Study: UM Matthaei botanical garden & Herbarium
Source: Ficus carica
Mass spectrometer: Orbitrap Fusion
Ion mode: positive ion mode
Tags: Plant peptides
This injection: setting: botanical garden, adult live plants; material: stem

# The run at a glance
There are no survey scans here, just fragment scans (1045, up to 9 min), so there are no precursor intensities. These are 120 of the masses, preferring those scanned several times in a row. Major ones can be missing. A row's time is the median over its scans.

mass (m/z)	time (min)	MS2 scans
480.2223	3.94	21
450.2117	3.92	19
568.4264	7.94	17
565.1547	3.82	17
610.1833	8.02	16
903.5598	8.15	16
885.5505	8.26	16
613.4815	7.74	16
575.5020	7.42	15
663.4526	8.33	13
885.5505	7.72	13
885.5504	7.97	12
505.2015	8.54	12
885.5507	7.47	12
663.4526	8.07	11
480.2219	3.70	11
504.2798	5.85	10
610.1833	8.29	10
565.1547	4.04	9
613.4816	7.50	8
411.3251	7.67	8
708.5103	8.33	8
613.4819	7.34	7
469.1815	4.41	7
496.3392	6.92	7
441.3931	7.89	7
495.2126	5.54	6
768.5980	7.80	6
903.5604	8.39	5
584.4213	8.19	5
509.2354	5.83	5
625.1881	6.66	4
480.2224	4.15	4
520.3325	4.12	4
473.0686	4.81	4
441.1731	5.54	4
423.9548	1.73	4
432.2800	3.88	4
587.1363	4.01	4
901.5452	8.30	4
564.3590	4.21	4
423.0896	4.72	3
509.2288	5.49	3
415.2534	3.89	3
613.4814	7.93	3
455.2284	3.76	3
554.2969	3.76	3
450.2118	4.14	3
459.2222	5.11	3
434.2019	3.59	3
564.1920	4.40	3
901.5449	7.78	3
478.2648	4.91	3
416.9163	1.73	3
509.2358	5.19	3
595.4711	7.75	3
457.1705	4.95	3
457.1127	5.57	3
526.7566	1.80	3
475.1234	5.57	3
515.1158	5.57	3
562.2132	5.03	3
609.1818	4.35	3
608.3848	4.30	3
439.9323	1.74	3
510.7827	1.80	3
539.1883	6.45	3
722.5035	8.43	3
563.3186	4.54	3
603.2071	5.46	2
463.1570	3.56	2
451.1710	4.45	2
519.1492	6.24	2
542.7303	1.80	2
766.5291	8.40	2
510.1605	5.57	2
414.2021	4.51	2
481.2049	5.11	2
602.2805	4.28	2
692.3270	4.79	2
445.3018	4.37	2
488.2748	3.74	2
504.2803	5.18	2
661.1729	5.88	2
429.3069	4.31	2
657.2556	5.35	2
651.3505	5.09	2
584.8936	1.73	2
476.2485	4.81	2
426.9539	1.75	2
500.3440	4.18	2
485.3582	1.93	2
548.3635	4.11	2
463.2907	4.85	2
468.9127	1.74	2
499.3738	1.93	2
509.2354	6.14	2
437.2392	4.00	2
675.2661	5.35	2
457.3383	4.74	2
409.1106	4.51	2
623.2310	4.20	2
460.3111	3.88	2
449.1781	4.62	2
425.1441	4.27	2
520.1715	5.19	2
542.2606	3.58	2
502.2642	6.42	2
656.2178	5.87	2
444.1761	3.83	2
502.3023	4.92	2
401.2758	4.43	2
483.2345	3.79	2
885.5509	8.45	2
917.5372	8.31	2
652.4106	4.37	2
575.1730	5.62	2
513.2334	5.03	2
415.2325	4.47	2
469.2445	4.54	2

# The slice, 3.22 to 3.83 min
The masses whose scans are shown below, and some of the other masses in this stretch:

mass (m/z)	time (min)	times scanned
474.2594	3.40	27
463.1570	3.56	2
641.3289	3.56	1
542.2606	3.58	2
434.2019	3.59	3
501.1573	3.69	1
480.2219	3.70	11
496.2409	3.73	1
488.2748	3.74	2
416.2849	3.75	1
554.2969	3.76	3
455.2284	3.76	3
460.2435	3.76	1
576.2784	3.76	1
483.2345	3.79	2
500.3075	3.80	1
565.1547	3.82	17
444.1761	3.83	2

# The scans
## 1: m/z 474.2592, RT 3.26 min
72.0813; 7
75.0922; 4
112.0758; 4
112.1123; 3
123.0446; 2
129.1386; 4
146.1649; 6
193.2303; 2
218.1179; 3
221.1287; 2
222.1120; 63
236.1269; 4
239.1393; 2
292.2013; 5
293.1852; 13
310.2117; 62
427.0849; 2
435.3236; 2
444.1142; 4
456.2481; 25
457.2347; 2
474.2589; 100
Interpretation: Tentatively NCCCN(CCCCNC(=O)CCc1ccc(O)c(O)c1)C(=O)CCc1ccc(O)c(O)c1 or a related isomer (C25H35N3O6, [M+H]+). Estimated probability 0.52.
Chance of each structure for C25H35N3O6 [M+H]+:
0.20 NCCCN(CCCCNC(=O)CCc1ccc(O)c(O)c1)C(=O)CCc1ccc(O)c(O)c1
0.17 Di-dihydrocaffeoyl spermidine, O=C(CCc1ccc(O)c(O)c1)NCCCCNCCCNC(=O)CCc1ccc(O)c(O)c1
0.10 NCCCNCCCCN(C(=O)CCc1ccc(O)c(O)c1)C(=O)CCc1ccc(O)c(O)c1
0.10 NCCCCN(CCCNC(=O)CCc1ccc(O)c(O)c1)C(=O)CCc1ccc(O)c(O)c1
0.43 other
Assigned peaks:
m/z 72.0813 C4H10N+
m/z 75.0922 C3H11N2+
m/z 112.0758 C6H10NO+
m/z 112.1123 C7H14N+
m/z 129.1386 C7H17N2+
m/z 146.1649 C7H20N3+
m/z 218.1179 C13H16NO2+
m/z 222.1120 C12H16NO3+
m/z 292.2013 C16H26N3O2+
m/z 293.1852 C16H25N2O3+
m/z 310.2117 C16H28N3O3+
m/z 456.2481 C25H34N3O5+
m/z 474.2589 C25H36N3O6+ precursor

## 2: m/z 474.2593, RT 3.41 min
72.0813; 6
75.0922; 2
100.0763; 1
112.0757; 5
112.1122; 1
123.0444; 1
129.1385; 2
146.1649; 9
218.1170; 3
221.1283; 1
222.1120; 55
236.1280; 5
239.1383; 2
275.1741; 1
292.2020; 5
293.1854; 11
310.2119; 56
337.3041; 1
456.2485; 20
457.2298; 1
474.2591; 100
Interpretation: Tentatively NCCCN(CCCCNC(=O)CCc1ccc(O)c(O)c1)C(=O)CCc1ccc(O)c(O)c1 or a related isomer (C25H35N3O6, [M+H]+). Estimated probability 0.52.
Chance of each structure for C25H35N3O6 [M+H]+:
0.20 NCCCN(CCCCNC(=O)CCc1ccc(O)c(O)c1)C(=O)CCc1ccc(O)c(O)c1
0.17 Di-dihydrocaffeoyl spermidine, O=C(CCc1ccc(O)c(O)c1)NCCCCNCCCNC(=O)CCc1ccc(O)c(O)c1
0.10 NCCCNCCCCN(C(=O)CCc1ccc(O)c(O)c1)C(=O)CCc1ccc(O)c(O)c1
0.10 NCCCCN(CCCNC(=O)CCc1ccc(O)c(O)c1)C(=O)CCc1ccc(O)c(O)c1
0.43 other
Assigned peaks:
m/z 72.0813 C4H10N+
m/z 75.0922 C3H11N2+
m/z 112.0757 C6H10NO+
m/z 129.1385 C7H17N2+
m/z 146.1649 C7H20N3+
m/z 218.1170 C13H16NO2+
m/z 222.1120 C12H16NO3+
m/z 236.1280 C13H18NO3+
m/z 292.2020 C16H26N3O2+
m/z 293.1854 C16H25N2O3+
m/z 310.2119 C16H28N3O3+
m/z 456.2485 C25H34N3O5+
m/z 474.2591 C25H36N3O6+ precursor

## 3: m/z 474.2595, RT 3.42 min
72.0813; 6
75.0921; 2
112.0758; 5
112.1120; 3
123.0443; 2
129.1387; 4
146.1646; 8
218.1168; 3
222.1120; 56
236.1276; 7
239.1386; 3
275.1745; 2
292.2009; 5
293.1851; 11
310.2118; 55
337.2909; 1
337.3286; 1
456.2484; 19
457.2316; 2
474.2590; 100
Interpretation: Tentatively NCCCN(CCCCNC(=O)CCc1ccc(O)c(O)c1)C(=O)CCc1ccc(O)c(O)c1 or a related isomer (C25H35N3O6, [M+H]+). Estimated probability 0.52.
Chance of each structure for C25H35N3O6 [M+H]+:
0.20 NCCCN(CCCCNC(=O)CCc1ccc(O)c(O)c1)C(=O)CCc1ccc(O)c(O)c1
0.17 Di-dihydrocaffeoyl spermidine, O=C(CCc1ccc(O)c(O)c1)NCCCCNCCCNC(=O)CCc1ccc(O)c(O)c1
0.10 NCCCNCCCCN(C(=O)CCc1ccc(O)c(O)c1)C(=O)CCc1ccc(O)c(O)c1
0.10 NCCCCN(CCCNC(=O)CCc1ccc(O)c(O)c1)C(=O)CCc1ccc(O)c(O)c1
0.43 other
Assigned peaks:
m/z 72.0813 C4H10N+
m/z 75.0921 C3H11N2+
m/z 112.0758 C6H10NO+
m/z 112.1120 C7H14N+
m/z 129.1387 C7H17N2+
m/z 146.1646 C7H20N3+
m/z 218.1168 C13H16NO2+
m/z 222.1120 C12H16NO3+
m/z 236.1276 C13H18NO3+
m/z 239.1386 C12H19N2O3+
m/z 292.2009 C16H26N3O2+
m/z 293.1851 C16H25N2O3+
m/z 310.2118 C16H28N3O3+
m/z 456.2484 C25H34N3O5+
m/z 474.2590 C25H36N3O6+ precursor

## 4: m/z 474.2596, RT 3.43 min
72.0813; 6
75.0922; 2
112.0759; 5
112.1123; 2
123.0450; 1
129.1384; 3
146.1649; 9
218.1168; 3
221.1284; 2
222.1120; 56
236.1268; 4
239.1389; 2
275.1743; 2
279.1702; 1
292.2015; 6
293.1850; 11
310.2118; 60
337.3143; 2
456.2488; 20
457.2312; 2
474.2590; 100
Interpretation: Tentatively NCCCN(CCCCNC(=O)CCc1ccc(O)c(O)c1)C(=O)CCc1ccc(O)c(O)c1 or a related isomer (C25H35N3O6, [M+H]+). Estimated probability 0.52.
Chance of each structure for C25H35N3O6 [M+H]+:
0.20 NCCCN(CCCCNC(=O)CCc1ccc(O)c(O)c1)C(=O)CCc1ccc(O)c(O)c1
0.17 Di-dihydrocaffeoyl spermidine, O=C(CCc1ccc(O)c(O)c1)NCCCCNCCCNC(=O)CCc1ccc(O)c(O)c1
0.10 NCCCNCCCCN(C(=O)CCc1ccc(O)c(O)c1)C(=O)CCc1ccc(O)c(O)c1
0.10 NCCCCN(CCCNC(=O)CCc1ccc(O)c(O)c1)C(=O)CCc1ccc(O)c(O)c1
0.43 other
Assigned peaks:
m/z 72.0813 C4H10N+
m/z 112.0759 C6H10NO+
m/z 129.1384 C7H17N2+
m/z 146.1649 C7H20N3+
m/z 218.1168 C13H16NO2+
m/z 222.1120 C12H16NO3+
m/z 292.2015 C16H26N3O2+
m/z 293.1850 C16H25N2O3+
m/z 310.2118 C16H28N3O3+
m/z 456.2488 C25H34N3O5+
m/z 474.2590 C25H36N3O6+ precursor

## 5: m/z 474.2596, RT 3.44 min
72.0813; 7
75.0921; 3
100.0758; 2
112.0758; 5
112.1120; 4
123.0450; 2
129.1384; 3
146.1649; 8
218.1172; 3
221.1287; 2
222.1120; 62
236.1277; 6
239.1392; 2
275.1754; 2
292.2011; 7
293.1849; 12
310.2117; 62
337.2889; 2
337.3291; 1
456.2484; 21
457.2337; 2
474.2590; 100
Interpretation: Tentatively NCCCN(CCCCNC(=O)CCc1ccc(O)c(O)c1)C(=O)CCc1ccc(O)c(O)c1 or a related isomer (C25H35N3O6, [M+H]+). Estimated probability 0.52.
Chance of each structure for C25H35N3O6 [M+H]+:
0.20 NCCCN(CCCCNC(=O)CCc1ccc(O)c(O)c1)C(=O)CCc1ccc(O)c(O)c1
0.17 Di-dihydrocaffeoyl spermidine, O=C(CCc1ccc(O)c(O)c1)NCCCCNCCCNC(=O)CCc1ccc(O)c(O)c1
0.10 NCCCNCCCCN(C(=O)CCc1ccc(O)c(O)c1)C(=O)CCc1ccc(O)c(O)c1
0.10 NCCCCN(CCCNC(=O)CCc1ccc(O)c(O)c1)C(=O)CCc1ccc(O)c(O)c1
0.43 other
Assigned peaks:
m/z 72.0813 C4H10N+
m/z 75.0921 C3H11N2+
m/z 112.0758 C6H10NO+
m/z 112.1120 C7H14N+
m/z 129.1384 C7H17N2+
m/z 146.1649 C7H20N3+
m/z 218.1172 C13H16NO2+
m/z 222.1120 C12H16NO3+
m/z 236.1277 C13H18NO3+
m/z 292.2011 C16H26N3O2+
m/z 293.1849 C16H25N2O3+
m/z 310.2117 C16H28N3O3+
m/z 456.2484 C25H34N3O5+
m/z 474.2590 C25H36N3O6+ precursor

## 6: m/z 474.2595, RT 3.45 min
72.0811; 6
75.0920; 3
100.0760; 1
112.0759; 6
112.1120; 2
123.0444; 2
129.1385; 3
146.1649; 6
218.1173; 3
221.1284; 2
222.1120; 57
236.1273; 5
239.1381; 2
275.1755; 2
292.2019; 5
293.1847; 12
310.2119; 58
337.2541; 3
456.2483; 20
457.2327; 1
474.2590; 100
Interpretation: Tentatively NCCCN(CCCCNC(=O)CCc1ccc(O)c(O)c1)C(=O)CCc1ccc(O)c(O)c1 or a related isomer (C25H35N3O6, [M+H]+). Estimated probability 0.52.
Chance of each structure for C25H35N3O6 [M+H]+:
0.20 NCCCN(CCCCNC(=O)CCc1ccc(O)c(O)c1)C(=O)CCc1ccc(O)c(O)c1
0.17 Di-dihydrocaffeoyl spermidine, O=C(CCc1ccc(O)c(O)c1)NCCCCNCCCNC(=O)CCc1ccc(O)c(O)c1
0.10 NCCCNCCCCN(C(=O)CCc1ccc(O)c(O)c1)C(=O)CCc1ccc(O)c(O)c1
0.10 NCCCCN(CCCNC(=O)CCc1ccc(O)c(O)c1)C(=O)CCc1ccc(O)c(O)c1
0.43 other
Assigned peaks:
m/z 72.0811 C4H10N+
m/z 75.0920 C3H11N2+
m/z 112.0759 C6H10NO+
m/z 129.1385 C7H17N2+
m/z 146.1649 C7H20N3+
m/z 218.1173 C13H16NO2+
m/z 222.1120 C12H16NO3+
m/z 236.1273 C13H18NO3+
m/z 292.2019 C16H26N3O2+
m/z 293.1847 C16H25N2O3+
m/z 310.2119 C16H28N3O3+
m/z 337.2541 C24H33O+
m/z 456.2483 C25H34N3O5+
m/z 474.2590 C25H36N3O6+ precursor

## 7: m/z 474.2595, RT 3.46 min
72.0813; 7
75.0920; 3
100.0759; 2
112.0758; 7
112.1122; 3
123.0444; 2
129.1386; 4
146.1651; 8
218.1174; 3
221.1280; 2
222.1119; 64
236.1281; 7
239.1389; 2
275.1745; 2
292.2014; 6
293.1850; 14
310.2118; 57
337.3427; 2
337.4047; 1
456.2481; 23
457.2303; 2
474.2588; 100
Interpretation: Tentatively NCCCN(CCCCNC(=O)CCc1ccc(O)c(O)c1)C(=O)CCc1ccc(O)c(O)c1 or a related isomer (C25H35N3O6, [M+H]+). Estimated probability 0.52. Likely class: Phenols.
Chance of each structure for C25H35N3O6 [M+H]+:
0.20 NCCCN(CCCCNC(=O)CCc1ccc(O)c(O)c1)C(=O)CCc1ccc(O)c(O)c1
0.17 Di-dihydrocaffeoyl spermidine, O=C(CCc1ccc(O)c(O)c1)NCCCCNCCCNC(=O)CCc1ccc(O)c(O)c1
0.10 NCCCNCCCCN(C(=O)CCc1ccc(O)c(O)c1)C(=O)CCc1ccc(O)c(O)c1
0.10 NCCCCN(CCCNC(=O)CCc1ccc(O)c(O)c1)C(=O)CCc1ccc(O)c(O)c1
0.43 other
Assigned peaks:
m/z 72.0813 C4H10N+
m/z 75.0920 C3H11N2+
m/z 112.0758 C6H10NO+
m/z 112.1122 C7H14N+
m/z 129.1386 C7H17N2+
m/z 146.1651 C7H20N3+
m/z 218.1174 C13H16NO2+
m/z 222.1119 C12H16NO3+
m/z 236.1281 C13H18NO3+
m/z 292.2014 C16H26N3O2+
m/z 293.1850 C16H25N2O3+
m/z 310.2118 C16H28N3O3+
m/z 456.2481 C25H34N3O5+
m/z 474.2588 C25H36N3O6+ precursor

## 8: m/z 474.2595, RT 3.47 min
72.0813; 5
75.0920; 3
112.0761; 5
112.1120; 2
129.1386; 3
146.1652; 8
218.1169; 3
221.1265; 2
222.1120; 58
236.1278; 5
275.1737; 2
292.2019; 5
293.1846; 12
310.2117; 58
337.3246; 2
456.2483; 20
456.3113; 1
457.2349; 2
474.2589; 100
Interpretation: Tentatively NCCCN(CCCCNC(=O)CCc1ccc(O)c(O)c1)C(=O)CCc1ccc(O)c(O)c1 or a related isomer (C25H35N3O6, [M+H]+). Estimated probability 0.52.
Chance of each structure for C25H35N3O6 [M+H]+:
0.20 NCCCN(CCCCNC(=O)CCc1ccc(O)c(O)c1)C(=O)CCc1ccc(O)c(O)c1
0.17 Di-dihydrocaffeoyl spermidine, O=C(CCc1ccc(O)c(O)c1)NCCCCNCCCNC(=O)CCc1ccc(O)c(O)c1
0.10 NCCCNCCCCN(C(=O)CCc1ccc(O)c(O)c1)C(=O)CCc1ccc(O)c(O)c1
0.10 NCCCCN(CCCNC(=O)CCc1ccc(O)c(O)c1)C(=O)CCc1ccc(O)c(O)c1
0.43 other
Assigned peaks:
m/z 72.0813 C4H10N+
m/z 75.0920 C3H11N2+
m/z 112.0761 C6H10NO+
m/z 112.1120 C7H14N+
m/z 129.1386 C7H17N2+
m/z 146.1652 C7H20N3+
m/z 218.1169 C13H16NO2+
m/z 222.1120 C12H16NO3+
m/z 236.1278 C13H18NO3+
m/z 292.2019 C16H26N3O2+
m/z 293.1846 C16H25N2O3+
m/z 310.2117 C16H28N3O3+
m/z 456.2483 C25H34N3O5+
m/z 457.2349 C25H33N2O6+
m/z 474.2589 C25H36N3O6+ precursor

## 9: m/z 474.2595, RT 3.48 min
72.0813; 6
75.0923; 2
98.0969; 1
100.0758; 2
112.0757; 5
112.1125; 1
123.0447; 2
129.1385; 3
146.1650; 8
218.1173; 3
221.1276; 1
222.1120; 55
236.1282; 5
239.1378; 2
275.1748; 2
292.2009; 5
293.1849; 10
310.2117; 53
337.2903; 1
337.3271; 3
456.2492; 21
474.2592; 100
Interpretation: Tentatively NCCCN(CCCCNC(=O)CCc1ccc(O)c(O)c1)C(=O)CCc1ccc(O)c(O)c1 or a related isomer (C25H35N3O6, [M+H]+). Estimated probability 0.52.
Chance of each structure for C25H35N3O6 [M+H]+:
0.20 NCCCN(CCCCNC(=O)CCc1ccc(O)c(O)c1)C(=O)CCc1ccc(O)c(O)c1
0.17 Di-dihydrocaffeoyl spermidine, O=C(CCc1ccc(O)c(O)c1)NCCCCNCCCNC(=O)CCc1ccc(O)c(O)c1
0.10 NCCCNCCCCN(C(=O)CCc1ccc(O)c(O)c1)C(=O)CCc1ccc(O)c(O)c1
0.10 NCCCCN(CCCNC(=O)CCc1ccc(O)c(O)c1)C(=O)CCc1ccc(O)c(O)c1
0.43 other
Assigned peaks:
m/z 72.0813 C4H10N+
m/z 112.0757 C6H10NO+
m/z 129.1385 C7H17N2+
m/z 146.1650 C7H20N3+
m/z 218.1173 C13H16NO2+
m/z 222.1120 C12H16NO3+
m/z 236.1282 C13H18NO3+
m/z 275.1748 C16H23N2O2+
m/z 292.2009 C16H26N3O2+
m/z 293.1849 C16H25N2O3+
m/z 310.2117 C16H28N3O3+
m/z 456.2492 C25H34N3O5+
m/z 474.2592 C25H36N3O6+ precursor

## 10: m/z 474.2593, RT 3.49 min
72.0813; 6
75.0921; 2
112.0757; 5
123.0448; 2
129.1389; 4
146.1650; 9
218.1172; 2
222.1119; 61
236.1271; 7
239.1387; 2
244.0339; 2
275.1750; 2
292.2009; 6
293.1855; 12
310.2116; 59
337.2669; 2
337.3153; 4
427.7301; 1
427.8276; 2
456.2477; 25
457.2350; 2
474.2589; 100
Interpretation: Tentatively NCCCN(CCCCNC(=O)CCc1ccc(O)c(O)c1)C(=O)CCc1ccc(O)c(O)c1 or a related isomer (C25H35N3O6, [M+H]+). Estimated probability 0.52.
Chance of each structure for C25H35N3O6 [M+H]+:
0.20 NCCCN(CCCCNC(=O)CCc1ccc(O)c(O)c1)C(=O)CCc1ccc(O)c(O)c1
0.17 Di-dihydrocaffeoyl spermidine, O=C(CCc1ccc(O)c(O)c1)NCCCCNCCCNC(=O)CCc1ccc(O)c(O)c1
0.10 NCCCNCCCCN(C(=O)CCc1ccc(O)c(O)c1)C(=O)CCc1ccc(O)c(O)c1
0.10 NCCCCN(CCCNC(=O)CCc1ccc(O)c(O)c1)C(=O)CCc1ccc(O)c(O)c1
0.43 other
Assigned peaks:
m/z 72.0813 C4H10N+
m/z 112.0757 C6H10NO+
m/z 129.1389 C7H17N2+
m/z 146.1650 C7H20N3+
m/z 222.1119 C12H16NO3+
m/z 236.1271 C13H18NO3+
m/z 292.2009 C16H26N3O2+
m/z 293.1855 C16H25N2O3+
m/z 310.2116 C16H28N3O3+
m/z 456.2477 C25H34N3O5+
m/z 474.2589 C25H36N3O6+ precursor

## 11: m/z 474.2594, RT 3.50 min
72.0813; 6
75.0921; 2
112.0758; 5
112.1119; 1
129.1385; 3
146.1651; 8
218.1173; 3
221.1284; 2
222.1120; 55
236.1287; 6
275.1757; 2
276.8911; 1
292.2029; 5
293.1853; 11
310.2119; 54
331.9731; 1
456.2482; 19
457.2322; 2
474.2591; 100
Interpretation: Tentatively NCCCN(CCCCNC(=O)CCc1ccc(O)c(O)c1)C(=O)CCc1ccc(O)c(O)c1 or a related isomer (C25H35N3O6, [M+H]+). Estimated probability 0.52.
Chance of each structure for C25H35N3O6 [M+H]+:
0.20 NCCCN(CCCCNC(=O)CCc1ccc(O)c(O)c1)C(=O)CCc1ccc(O)c(O)c1
0.17 Di-dihydrocaffeoyl spermidine, O=C(CCc1ccc(O)c(O)c1)NCCCCNCCCNC(=O)CCc1ccc(O)c(O)c1
0.10 NCCCNCCCCN(C(=O)CCc1ccc(O)c(O)c1)C(=O)CCc1ccc(O)c(O)c1
0.10 NCCCCN(CCCNC(=O)CCc1ccc(O)c(O)c1)C(=O)CCc1ccc(O)c(O)c1
0.43 other
Assigned peaks:
m/z 72.0813 C4H10N+
m/z 112.0758 C6H10NO+
m/z 129.1385 C7H17N2+
m/z 146.1651 C7H20N3+
m/z 218.1173 C13H16NO2+
m/z 222.1120 C12H16NO3+
m/z 236.1287 C13H18NO3+
m/z 292.2029 C16H26N3O2+
m/z 293.1853 C16H25N2O3+
m/z 310.2119 C16H28N3O3+
m/z 456.2482 C25H34N3O5+
m/z 474.2591 C25H36N3O6+ precursor

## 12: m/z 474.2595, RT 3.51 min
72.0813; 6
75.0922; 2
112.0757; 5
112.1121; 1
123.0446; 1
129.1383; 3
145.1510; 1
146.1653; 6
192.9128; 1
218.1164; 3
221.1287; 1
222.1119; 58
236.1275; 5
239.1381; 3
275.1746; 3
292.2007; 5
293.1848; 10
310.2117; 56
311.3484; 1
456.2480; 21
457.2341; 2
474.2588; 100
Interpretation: Tentatively NCCCN(CCCCNC(=O)CCc1ccc(O)c(O)c1)C(=O)CCc1ccc(O)c(O)c1 or a related isomer (C25H35N3O6, [M+H]+). Estimated probability 0.52.
Chance of each structure for C25H35N3O6 [M+H]+:
0.20 NCCCN(CCCCNC(=O)CCc1ccc(O)c(O)c1)C(=O)CCc1ccc(O)c(O)c1
0.17 Di-dihydrocaffeoyl spermidine, O=C(CCc1ccc(O)c(O)c1)NCCCCNCCCNC(=O)CCc1ccc(O)c(O)c1
0.10 NCCCNCCCCN(C(=O)CCc1ccc(O)c(O)c1)C(=O)CCc1ccc(O)c(O)c1
0.10 NCCCCN(CCCNC(=O)CCc1ccc(O)c(O)c1)C(=O)CCc1ccc(O)c(O)c1
0.43 other
Assigned peaks:
m/z 72.0813 C4H10N+
m/z 112.0757 C6H10NO+
m/z 129.1383 C7H17N2+
m/z 146.1653 C7H20N3+
m/z 222.1119 C12H16NO3+
m/z 236.1275 C13H18NO3+
m/z 239.1381 C12H19N2O3+
m/z 275.1746 C16H23N2O2+
m/z 292.2007 C16H26N3O2+
m/z 293.1848 C16H25N2O3+
m/z 310.2117 C16H28N3O3+
m/z 456.2480 C25H34N3O5+
m/z 474.2588 C25H36N3O6+ precursor

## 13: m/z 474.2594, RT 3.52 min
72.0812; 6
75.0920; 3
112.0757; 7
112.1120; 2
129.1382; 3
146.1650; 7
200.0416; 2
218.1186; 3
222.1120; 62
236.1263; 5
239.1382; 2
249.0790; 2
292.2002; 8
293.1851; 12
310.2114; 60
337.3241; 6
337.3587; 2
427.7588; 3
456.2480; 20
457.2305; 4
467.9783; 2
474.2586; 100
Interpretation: Tentatively NCCCN(CCCCNC(=O)CCc1ccc(O)c(O)c1)C(=O)CCc1ccc(O)c(O)c1 or a related isomer (C25H35N3O6, [M+H]+). Estimated probability 0.52. Likely class: Phenols.
Chance of each structure for C25H35N3O6 [M+H]+:
0.20 NCCCN(CCCCNC(=O)CCc1ccc(O)c(O)c1)C(=O)CCc1ccc(O)c(O)c1
0.17 Di-dihydrocaffeoyl spermidine, O=C(CCc1ccc(O)c(O)c1)NCCCCNCCCNC(=O)CCc1ccc(O)c(O)c1
0.10 NCCCNCCCCN(C(=O)CCc1ccc(O)c(O)c1)C(=O)CCc1ccc(O)c(O)c1
0.10 NCCCCN(CCCNC(=O)CCc1ccc(O)c(O)c1)C(=O)CCc1ccc(O)c(O)c1
0.43 other
Assigned peaks:
m/z 72.0812 C4H10N+
m/z 75.0920 C3H11N2+
m/z 112.0757 C6H10NO+
m/z 129.1382 C7H17N2+
m/z 146.1650 C7H20N3+
m/z 218.1186 C13H16NO2+
m/z 222.1120 C12H16NO3+
m/z 293.1851 C16H25N2O3+
m/z 310.2114 C16H28N3O3+
m/z 456.2480 C25H34N3O5+
m/z 474.2586 C25H36N3O6+ precursor

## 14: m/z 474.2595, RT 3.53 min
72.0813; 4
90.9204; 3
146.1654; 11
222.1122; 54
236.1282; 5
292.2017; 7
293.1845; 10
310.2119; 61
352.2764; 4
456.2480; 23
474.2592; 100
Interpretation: Tentatively NCCCN(CCCCNC(=O)CCc1ccc(O)c(O)c1)C(=O)CCc1ccc(O)c(O)c1 or a related isomer (C25H35N3O6, [M+H]+). Estimated probability 0.52. Likely class: Phenols.
Chance of each structure for C25H35N3O6 [M+H]+:
0.20 NCCCN(CCCCNC(=O)CCc1ccc(O)c(O)c1)C(=O)CCc1ccc(O)c(O)c1
0.17 Di-dihydrocaffeoyl spermidine, O=C(CCc1ccc(O)c(O)c1)NCCCCNCCCNC(=O)CCc1ccc(O)c(O)c1
0.10 NCCCNCCCCN(C(=O)CCc1ccc(O)c(O)c1)C(=O)CCc1ccc(O)c(O)c1
0.10 NCCCCN(CCCNC(=O)CCc1ccc(O)c(O)c1)C(=O)CCc1ccc(O)c(O)c1
0.43 other
Assigned peaks:
m/z 72.0813 C4H10N+
m/z 146.1654 C7H20N3+
m/z 222.1122 C12H16NO3+
m/z 236.1282 C13H18NO3+
m/z 292.2017 C16H26N3O2+
m/z 310.2119 C16H28N3O3+
m/z 352.2764 C23H34N3+
m/z 456.2480 C25H34N3O5+
m/z 474.2592 C25H36N3O6+ precursor

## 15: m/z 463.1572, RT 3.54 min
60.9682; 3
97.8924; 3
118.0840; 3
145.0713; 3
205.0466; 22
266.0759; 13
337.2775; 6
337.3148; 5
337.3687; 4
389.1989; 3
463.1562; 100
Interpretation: C21H28NaO10+; most likely C21H28O10 as [M+Na]+. No structure assigned. Estimated probability 0.75.
Chance of each structure for C21H28O10 [M+Na]+:
0.41 COc1cc(C(O)C(CO)Oc2c(OC)cc(C(O)C(O)CO)cc2OC)ccc1O
0.59 other
Assigned peaks:
m/z 205.0466 C9H10NaO4+
m/z 266.0759 C11H15NaO6+•
m/z 463.1562 C21H28NaO10+ precursor

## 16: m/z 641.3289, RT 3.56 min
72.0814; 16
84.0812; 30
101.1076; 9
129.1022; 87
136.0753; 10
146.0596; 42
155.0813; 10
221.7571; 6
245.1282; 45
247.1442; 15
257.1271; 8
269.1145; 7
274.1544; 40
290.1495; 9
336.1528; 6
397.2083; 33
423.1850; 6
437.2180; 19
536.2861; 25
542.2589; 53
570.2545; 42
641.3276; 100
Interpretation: C32H45N6O8+; most likely C32H44N6O8 as [M+H]+. No structure assigned. Estimated probability 0.89.
Assigned peaks:
m/z 72.0814 C4H10N+
m/z 84.0812 C5H10N+
m/z 101.1076 C5H13N2+
m/z 129.1022 C6H13N2O+
m/z 136.0753 C8H10NO+
m/z 146.0596 C9H8NO+
m/z 155.0813 C7H11N2O2+
m/z 245.1282 C14H17N2O2+
m/z 247.1442 C14H19N2O2+
m/z 269.1145 C13H13N6O+
m/z 274.1544 C15H20N3O2+
m/z 290.1495 C15H20N3O3+
m/z 397.2083 C18H29N4O6+
m/z 536.2861 C29H38N5O5+
m/z 542.2589 C27H36N5O7+
m/z 570.2545 C28H36N5O8+
m/z 641.3276 C32H45N6O8+ precursor

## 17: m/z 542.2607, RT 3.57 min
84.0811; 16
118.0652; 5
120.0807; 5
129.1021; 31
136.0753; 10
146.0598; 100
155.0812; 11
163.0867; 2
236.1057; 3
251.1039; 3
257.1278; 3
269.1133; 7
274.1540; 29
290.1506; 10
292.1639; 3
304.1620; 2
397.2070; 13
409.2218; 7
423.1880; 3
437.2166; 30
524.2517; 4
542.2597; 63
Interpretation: Ranked ion formulas (unconfirmed): C27H36N5O7+ 0.27. Fragments with one fitting formula: 129.1021 C6H13N2O+, 120.0807 C8H10N+, 118.0652 C8H8N+, 84.0811 C5H10N+.

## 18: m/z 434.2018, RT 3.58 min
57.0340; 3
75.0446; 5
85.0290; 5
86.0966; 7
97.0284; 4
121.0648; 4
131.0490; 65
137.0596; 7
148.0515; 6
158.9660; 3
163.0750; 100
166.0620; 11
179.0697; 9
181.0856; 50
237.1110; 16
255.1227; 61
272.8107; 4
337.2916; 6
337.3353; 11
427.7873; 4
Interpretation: Tentatively COc1cc(C=CCO)ccc1OC(CO)COC1OC(CO)C(O)C(O)C1O or a related isomer (C19H28O10, [M+NH4]+). Estimated probability 0.52.
Chance of each structure for C19H28O10 [M+NH4]+:
0.28 COc1cc(C=CCO)ccc1OC(CO)COC1OC(CO)C(O)C(O)C1O
0.13 COc1cc(C=CCOC(CO)COC2OC(CO)C(O)C(O)C2O)ccc1O
0.59 other
Assigned peaks:
m/z 75.0446 C3H7O2+
m/z 85.0290 C4H5O2+
m/z 131.0490 C9H7O+
m/z 137.0596 C8H9O2+
m/z 163.0750 C10H11O2+
m/z 166.0620 C9H10O3+•
m/z 179.0697 C10H11O3+
m/z 181.0856 C10H13O3+
m/z 237.1110 C13H17O4+
m/z 255.1227 C13H19O5+

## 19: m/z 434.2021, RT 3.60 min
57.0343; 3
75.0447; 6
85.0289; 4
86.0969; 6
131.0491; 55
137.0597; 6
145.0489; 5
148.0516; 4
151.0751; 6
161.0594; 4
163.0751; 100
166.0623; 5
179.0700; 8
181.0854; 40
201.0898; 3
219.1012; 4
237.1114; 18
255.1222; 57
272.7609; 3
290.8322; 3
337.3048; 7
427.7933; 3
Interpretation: Composition C19H32NO10+; not identified further. Estimated probability 0.99.
Assigned peaks:
m/z 75.0447 C3H7O2+
m/z 131.0491 C9H7O+
m/z 137.0597 C8H9O2+
m/z 145.0489 C6H9O4+
m/z 151.0751 C9H11O2+
m/z 163.0751 C10H11O2+
m/z 179.0700 C10H11O3+
m/z 181.0854 C10H13O3+
m/z 237.1114 C13H17O4+
m/z 255.1222 C13H19O5+

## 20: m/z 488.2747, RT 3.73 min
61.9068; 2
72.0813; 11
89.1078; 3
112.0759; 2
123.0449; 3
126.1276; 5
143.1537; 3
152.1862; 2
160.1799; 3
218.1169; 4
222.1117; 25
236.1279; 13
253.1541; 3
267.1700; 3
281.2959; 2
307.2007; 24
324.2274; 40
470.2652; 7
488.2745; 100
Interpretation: C26H38N3O6+; most likely C26H37N3O6 as [M+H]+. No structure assigned. Estimated probability 0.99.
Chance of each structure for C26H37N3O6 [M+H]+:
0.07 O=C(CCc1ccc(O)c(O)c1)NCCCCNCCCCNC(=O)CCc1ccc(O)c(O)c1 (in silico)
0.03 COc1cc(CC(=O)NCCCCNCCCCNC(=O)Cc2ccc(O)c(OC)c2)ccc1O (in silico)
0.90 other
Assigned peaks:
m/z 72.0813 C4H10N+
m/z 89.1078 C4H13N2+
m/z 112.0759 C6H10NO+
m/z 123.0449 C7H7O2+
m/z 126.1276 C8H16N+
m/z 143.1537 C8H19N2+
m/z 160.1799 C8H22N3+
m/z 218.1169 C13H16NO2+
m/z 222.1117 C12H16NO3+
m/z 236.1279 C13H18NO3+
m/z 253.1541 C13H21N2O3+
m/z 267.1700 C14H23N2O3+
m/z 307.2007 C17H27N2O3+
m/z 324.2274 C17H30N3O3+
m/z 470.2652 C26H36N3O5+
m/z 488.2745 C26H38N3O6+ precursor

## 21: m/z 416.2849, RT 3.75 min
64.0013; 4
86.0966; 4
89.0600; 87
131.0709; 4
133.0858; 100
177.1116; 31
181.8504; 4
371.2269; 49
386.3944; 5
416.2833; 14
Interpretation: C18H42NO9+; most likely C18H38O9 as [M+NH4]+. No structure assigned. Estimated probability 0.83.
Chance of each structure for C18H38O9 [M+NH4]+:
0.41 3,6,9,12,15,18,21,24-octaoxahexacosan-1-ol, CCOCCOCCOCCOCCOCCOCCOCCOCCO
0.59 other
Assigned peaks:
m/z 89.0600 C4H9O2+
m/z 131.0709 C6H11O3+
m/z 133.0858 C6H13O3+
m/z 177.1116 C8H17O4+
m/z 371.2269 C16H35O9+
m/z 416.2833 C18H42NO9+ precursor

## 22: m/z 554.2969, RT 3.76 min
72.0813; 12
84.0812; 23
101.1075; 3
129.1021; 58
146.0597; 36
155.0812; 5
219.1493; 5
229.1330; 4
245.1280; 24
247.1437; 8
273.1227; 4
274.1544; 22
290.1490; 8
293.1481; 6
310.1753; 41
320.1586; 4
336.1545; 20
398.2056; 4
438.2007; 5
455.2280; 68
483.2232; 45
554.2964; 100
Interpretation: Best ion formula, uncertain: C29H40N5O6+. Estimated probability 0.69.
Assigned peaks:
m/z 72.0813 C4H10N+
m/z 84.0812 C5H10N+
m/z 101.1075 C5H13N2+
m/z 129.1021 C6H13N2O+
m/z 146.0597 C9H8NO+
m/z 155.0812 C7H11N2O2+
m/z 219.1493 C13H19N2O+
m/z 229.1330 C14H17N2O+
m/z 245.1280 C14H17N2O2+
m/z 247.1437 C14H19N2O2+
m/z 273.1227 C15H17N2O3+
m/z 274.1544 C15H20N3O2+
m/z 290.1490 C15H20N3O3+
m/z 310.1753 C15H24N3O4+
m/z 336.1545 C16H22N3O5+
m/z 398.2056 C22H28N3O4+
m/z 438.2007 C24H28N3O5+
m/z 455.2280 C24H31N4O5+
m/z 483.2232 C25H31N4O6+
m/z 554.2964 C29H40N5O6+ precursor

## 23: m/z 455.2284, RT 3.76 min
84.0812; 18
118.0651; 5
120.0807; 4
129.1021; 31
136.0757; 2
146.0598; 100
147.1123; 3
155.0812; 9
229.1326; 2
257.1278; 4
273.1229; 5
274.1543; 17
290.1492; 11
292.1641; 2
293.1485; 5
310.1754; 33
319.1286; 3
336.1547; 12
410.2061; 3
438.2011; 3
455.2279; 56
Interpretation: Composition C24H31N4O5+; not identified further. Estimated probability 0.98. Likely class: Carboxylic acids and derivatives.
Assigned peaks:
m/z 84.0812 C5H10N+
m/z 118.0651 C8H8N+
m/z 129.1021 C6H13N2O+
m/z 146.0598 C9H8NO+
m/z 155.0812 C7H11N2O2+
m/z 257.1278 C15H17N2O2+
m/z 273.1229 C15H17N2O3+
m/z 274.1543 C15H20N3O2+
m/z 290.1492 C15H20N3O3+
m/z 293.1485 C15H21N2O4+
m/z 310.1754 C15H24N3O4+
m/z 336.1547 C16H22N3O5+
m/z 455.2279 C24H31N4O5+ precursor

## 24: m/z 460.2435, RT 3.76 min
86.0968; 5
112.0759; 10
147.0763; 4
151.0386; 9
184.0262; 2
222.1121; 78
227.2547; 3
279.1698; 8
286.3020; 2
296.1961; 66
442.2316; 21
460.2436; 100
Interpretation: Composition C24H34N3O6+; not identified further. Estimated probability 0.91.
Assigned peaks:
m/z 86.0968 C5H12N+
m/z 112.0759 C6H10NO+
m/z 147.0763 C5H11N2O3+
m/z 151.0386 C8H7O3+
m/z 222.1121 C12H16NO3+
m/z 279.1698 C15H23N2O3+
m/z 296.1961 C15H26N3O3+
m/z 442.2316 C24H32N3O5+
m/z 460.2436 C24H34N3O6+ precursor

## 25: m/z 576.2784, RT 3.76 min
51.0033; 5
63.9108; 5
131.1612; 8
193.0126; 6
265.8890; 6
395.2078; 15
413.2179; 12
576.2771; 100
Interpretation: Best ion formula, uncertain: C30H42NO10+. This scan alone may not settle the call. Estimated probability 0.71.
Assigned peaks:
m/z 193.0126 C9H5O5+
m/z 395.2078 C21H31O7+
m/z 413.2179 C21H33O8+
m/z 576.2771 C30H42NO10+ precursor

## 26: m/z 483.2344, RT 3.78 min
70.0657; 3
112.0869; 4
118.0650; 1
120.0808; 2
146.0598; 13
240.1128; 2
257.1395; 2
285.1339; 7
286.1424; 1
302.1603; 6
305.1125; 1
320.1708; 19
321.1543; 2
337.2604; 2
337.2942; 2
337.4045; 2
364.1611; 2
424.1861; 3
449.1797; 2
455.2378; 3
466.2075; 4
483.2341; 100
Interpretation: Ranked ion formulas (unconfirmed): C24H31N6O5+ 0.15. Mass differences fit NH3 to 466.2075. Fragments with one fitting formula: 120.0808 C8H10N+, 118.0650 C8H8N+, 112.0869 C5H10N3+, 70.0657 C4H8N+.

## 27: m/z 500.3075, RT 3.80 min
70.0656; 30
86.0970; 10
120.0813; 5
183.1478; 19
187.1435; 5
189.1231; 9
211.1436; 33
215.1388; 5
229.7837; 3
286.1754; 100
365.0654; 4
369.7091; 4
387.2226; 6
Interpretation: C23H42N5O7+; most likely C23H41N5O7 as [M+H]+. No structure assigned. Estimated probability 0.97.
Assigned peaks:
m/z 70.0656 C4H8N+
m/z 86.0970 C5H12N+
m/z 120.0813 C8H10N+
m/z 187.1435 C9H19N2O2+
m/z 189.1231 C8H17N2O3+
m/z 211.1436 C11H19N2O2+
m/z 215.1388 C10H19N2O3+
m/z 286.1754 C13H24N3O4+
m/z 387.2226 C17H31N4O6+

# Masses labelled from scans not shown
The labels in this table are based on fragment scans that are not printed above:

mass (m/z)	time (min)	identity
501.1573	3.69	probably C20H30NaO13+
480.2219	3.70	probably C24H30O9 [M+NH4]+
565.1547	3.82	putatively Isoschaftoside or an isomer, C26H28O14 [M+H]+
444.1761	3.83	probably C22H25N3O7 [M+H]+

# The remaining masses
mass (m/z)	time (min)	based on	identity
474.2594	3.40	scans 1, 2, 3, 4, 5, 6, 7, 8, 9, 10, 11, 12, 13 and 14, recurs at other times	tentatively NCCCN(CCCCNC(=O)CCc1ccc(O)c(O)c1)C(=O)CCc1ccc(O)c(O)c1 or an isomer, C25H35N3O6 [M+H]+ (perhaps background, or a peak's tail)
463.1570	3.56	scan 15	probably C21H28O10 [M+Na]+
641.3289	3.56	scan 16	probably C32H44N6O8 [M+H]+
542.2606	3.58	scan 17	unknown
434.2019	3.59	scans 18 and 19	tentatively COc1cc(C=CCO)ccc1OC(CO)COC1OC(CO)C(O)C(O)C1O or an isomer, C19H28O10 [M+NH4]+
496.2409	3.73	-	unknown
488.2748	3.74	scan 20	probably C26H37N3O6 [M+H]+
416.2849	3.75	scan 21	probably C18H38O9 [M+NH4]+, in a PEG-type series, so probably a contaminant
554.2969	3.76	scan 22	tentatively C29H40N5O6+
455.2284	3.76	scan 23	C24H31N4O5+
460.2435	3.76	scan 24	C24H34N3O6+
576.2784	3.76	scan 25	tentatively C30H42NO10+
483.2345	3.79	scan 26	unknown
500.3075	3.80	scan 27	probably C23H41N5O7 [M+H]+